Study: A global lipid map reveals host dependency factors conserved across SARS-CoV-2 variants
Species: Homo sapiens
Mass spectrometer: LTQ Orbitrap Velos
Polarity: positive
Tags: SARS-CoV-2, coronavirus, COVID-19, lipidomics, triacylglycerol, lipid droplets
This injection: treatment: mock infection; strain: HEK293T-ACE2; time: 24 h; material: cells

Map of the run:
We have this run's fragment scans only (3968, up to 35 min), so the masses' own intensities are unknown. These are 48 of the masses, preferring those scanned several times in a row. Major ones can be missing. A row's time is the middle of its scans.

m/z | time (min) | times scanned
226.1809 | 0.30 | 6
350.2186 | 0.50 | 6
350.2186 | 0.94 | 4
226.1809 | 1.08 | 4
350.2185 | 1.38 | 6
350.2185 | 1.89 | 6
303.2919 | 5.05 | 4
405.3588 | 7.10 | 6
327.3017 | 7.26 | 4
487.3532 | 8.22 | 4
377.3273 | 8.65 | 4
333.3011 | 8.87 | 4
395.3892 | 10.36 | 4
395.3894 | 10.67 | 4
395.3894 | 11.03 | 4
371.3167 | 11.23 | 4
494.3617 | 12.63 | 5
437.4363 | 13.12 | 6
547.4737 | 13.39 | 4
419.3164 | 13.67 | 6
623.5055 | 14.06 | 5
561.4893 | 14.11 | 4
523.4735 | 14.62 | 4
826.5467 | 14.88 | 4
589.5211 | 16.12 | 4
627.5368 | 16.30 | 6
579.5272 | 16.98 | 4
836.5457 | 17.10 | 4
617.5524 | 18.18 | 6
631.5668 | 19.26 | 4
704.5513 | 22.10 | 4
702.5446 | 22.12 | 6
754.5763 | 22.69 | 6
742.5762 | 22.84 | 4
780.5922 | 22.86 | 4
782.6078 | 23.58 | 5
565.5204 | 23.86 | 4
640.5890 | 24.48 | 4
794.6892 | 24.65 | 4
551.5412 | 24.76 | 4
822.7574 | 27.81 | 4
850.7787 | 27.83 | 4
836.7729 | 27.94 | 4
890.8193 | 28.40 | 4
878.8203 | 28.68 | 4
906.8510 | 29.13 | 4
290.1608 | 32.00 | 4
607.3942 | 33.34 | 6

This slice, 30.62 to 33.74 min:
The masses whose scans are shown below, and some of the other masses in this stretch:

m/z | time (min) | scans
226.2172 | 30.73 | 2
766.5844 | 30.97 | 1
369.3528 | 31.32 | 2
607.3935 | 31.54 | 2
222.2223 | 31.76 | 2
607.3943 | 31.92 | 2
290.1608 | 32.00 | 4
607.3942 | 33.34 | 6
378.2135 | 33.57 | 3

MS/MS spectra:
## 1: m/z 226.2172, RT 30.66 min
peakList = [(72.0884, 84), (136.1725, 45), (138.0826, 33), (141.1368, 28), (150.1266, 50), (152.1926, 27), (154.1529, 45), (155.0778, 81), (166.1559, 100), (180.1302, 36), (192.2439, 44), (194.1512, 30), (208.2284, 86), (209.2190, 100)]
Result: Best ion formula, uncertain: C14H28NO+. A better scan would help confirm this. Some main peaks are unassigned, so the spectrum may be mixed.

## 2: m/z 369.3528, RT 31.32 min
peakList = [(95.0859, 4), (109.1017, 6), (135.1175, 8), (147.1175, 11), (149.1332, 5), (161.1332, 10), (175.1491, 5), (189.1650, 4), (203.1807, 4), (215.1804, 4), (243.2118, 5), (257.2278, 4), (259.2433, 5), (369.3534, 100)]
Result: Ion formula C27H45+; adduct and structure open. Confidence 1.00. Class: Steroids and steroid derivatives.
Peak formulas, by exact mass: m/z 95.0859 C7H11+ | m/z 109.1017 C8H13+ | m/z 135.1175 C10H15+ | m/z 147.1175 C11H15+ | m/z 149.1332 C11H17+ | m/z 161.1332 C12H17+ | m/z 175.1491 C13H19+ | m/z 189.1650 C14H21+ | m/z 203.1807 C15H23+ | m/z 215.1804 C16H23+ | m/z 243.2118 C18H27+ | m/z 257.2278 C19H29+ | m/z 259.2433 C19H31+ | m/z 369.3534 precursor

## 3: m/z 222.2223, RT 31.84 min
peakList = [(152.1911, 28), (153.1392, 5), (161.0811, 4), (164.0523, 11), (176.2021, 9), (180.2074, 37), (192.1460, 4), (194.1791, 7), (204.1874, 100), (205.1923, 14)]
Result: Ion formula C15H28N+; adduct and structure open. Confidence 0.94.
Peak formulas, by exact mass: m/z 204.1874 C15H24+•

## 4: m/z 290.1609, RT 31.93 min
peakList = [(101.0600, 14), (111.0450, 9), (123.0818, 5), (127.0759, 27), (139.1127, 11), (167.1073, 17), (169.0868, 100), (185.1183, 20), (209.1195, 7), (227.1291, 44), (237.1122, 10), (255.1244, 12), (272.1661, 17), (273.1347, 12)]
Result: Ion formula C13H24NO6+; adduct and structure open. Confidence 0.99.
Peak formulas, by exact mass: m/z 101.0600 C5H9O2+ | m/z 111.0450 C6H7O2+ | m/z 123.0818 C8H11O+ | m/z 127.0759 C7H11O2+ | m/z 139.1127 C9H15O+ | m/z 167.1073 C10H15O2+ | m/z 169.0868 C9H13O3+ | m/z 185.1183 C10H17O3+ | m/z 227.1291 C12H19O4+ (CH5NO2 lost) | m/z 237.1122 C13H17O4+ (2 H2O + NH3 lost) | m/z 255.1244 C13H19O5+ (H2O + NH3 lost) | m/z 273.1347 C13H21O6+ (NH3 lost)

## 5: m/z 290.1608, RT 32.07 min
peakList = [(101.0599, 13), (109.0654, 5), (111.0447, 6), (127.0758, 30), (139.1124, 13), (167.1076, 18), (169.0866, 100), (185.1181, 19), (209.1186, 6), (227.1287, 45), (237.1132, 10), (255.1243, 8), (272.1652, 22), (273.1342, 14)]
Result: Ion formula C13H24NO6+; adduct and structure open. Confidence 0.99.
Peak formulas, by exact mass: m/z 101.0599 C5H9O2+ | m/z 109.0654 C7H9O+ | m/z 111.0447 C6H7O2+ | m/z 127.0758 C7H11O2+ | m/z 139.1124 C9H15O+ | m/z 167.1076 C10H15O2+ | m/z 169.0866 C9H13O3+ | m/z 185.1181 C10H17O3+ | m/z 209.1186 C12H17O3+ | m/z 227.1287 C12H19O4+ (CH5NO2 lost) | m/z 237.1132 C13H17O4+ (2 H2O + NH3 lost) | m/z 255.1243 C13H19O5+ (H2O + NH3 lost) | m/z 273.1342 C13H21O6+ (NH3 lost)

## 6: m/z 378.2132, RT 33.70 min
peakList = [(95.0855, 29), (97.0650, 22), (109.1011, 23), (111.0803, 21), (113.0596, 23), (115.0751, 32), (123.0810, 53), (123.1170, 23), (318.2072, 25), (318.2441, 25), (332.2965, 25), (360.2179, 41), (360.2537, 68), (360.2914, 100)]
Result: Best ion formula, uncertain: C17H32NO8+. The call may need more than this one scan.

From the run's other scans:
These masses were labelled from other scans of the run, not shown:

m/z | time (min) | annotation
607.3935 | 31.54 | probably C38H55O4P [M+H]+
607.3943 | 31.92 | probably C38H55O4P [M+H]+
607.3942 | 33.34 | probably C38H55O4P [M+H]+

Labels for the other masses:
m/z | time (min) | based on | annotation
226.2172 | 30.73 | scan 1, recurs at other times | tentatively C14H28NO+ (the spectrum may be mixed) (perhaps background, or a peak's tail)
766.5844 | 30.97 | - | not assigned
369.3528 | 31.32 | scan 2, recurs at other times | C27H45+ (perhaps background, or a peak's tail)
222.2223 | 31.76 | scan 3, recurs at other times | C15H28N+ (perhaps background, or a peak's tail)
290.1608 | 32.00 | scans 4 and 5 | C13H24NO6+
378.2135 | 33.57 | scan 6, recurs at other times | tentatively C17H32NO8+ (perhaps background, or a peak's tail)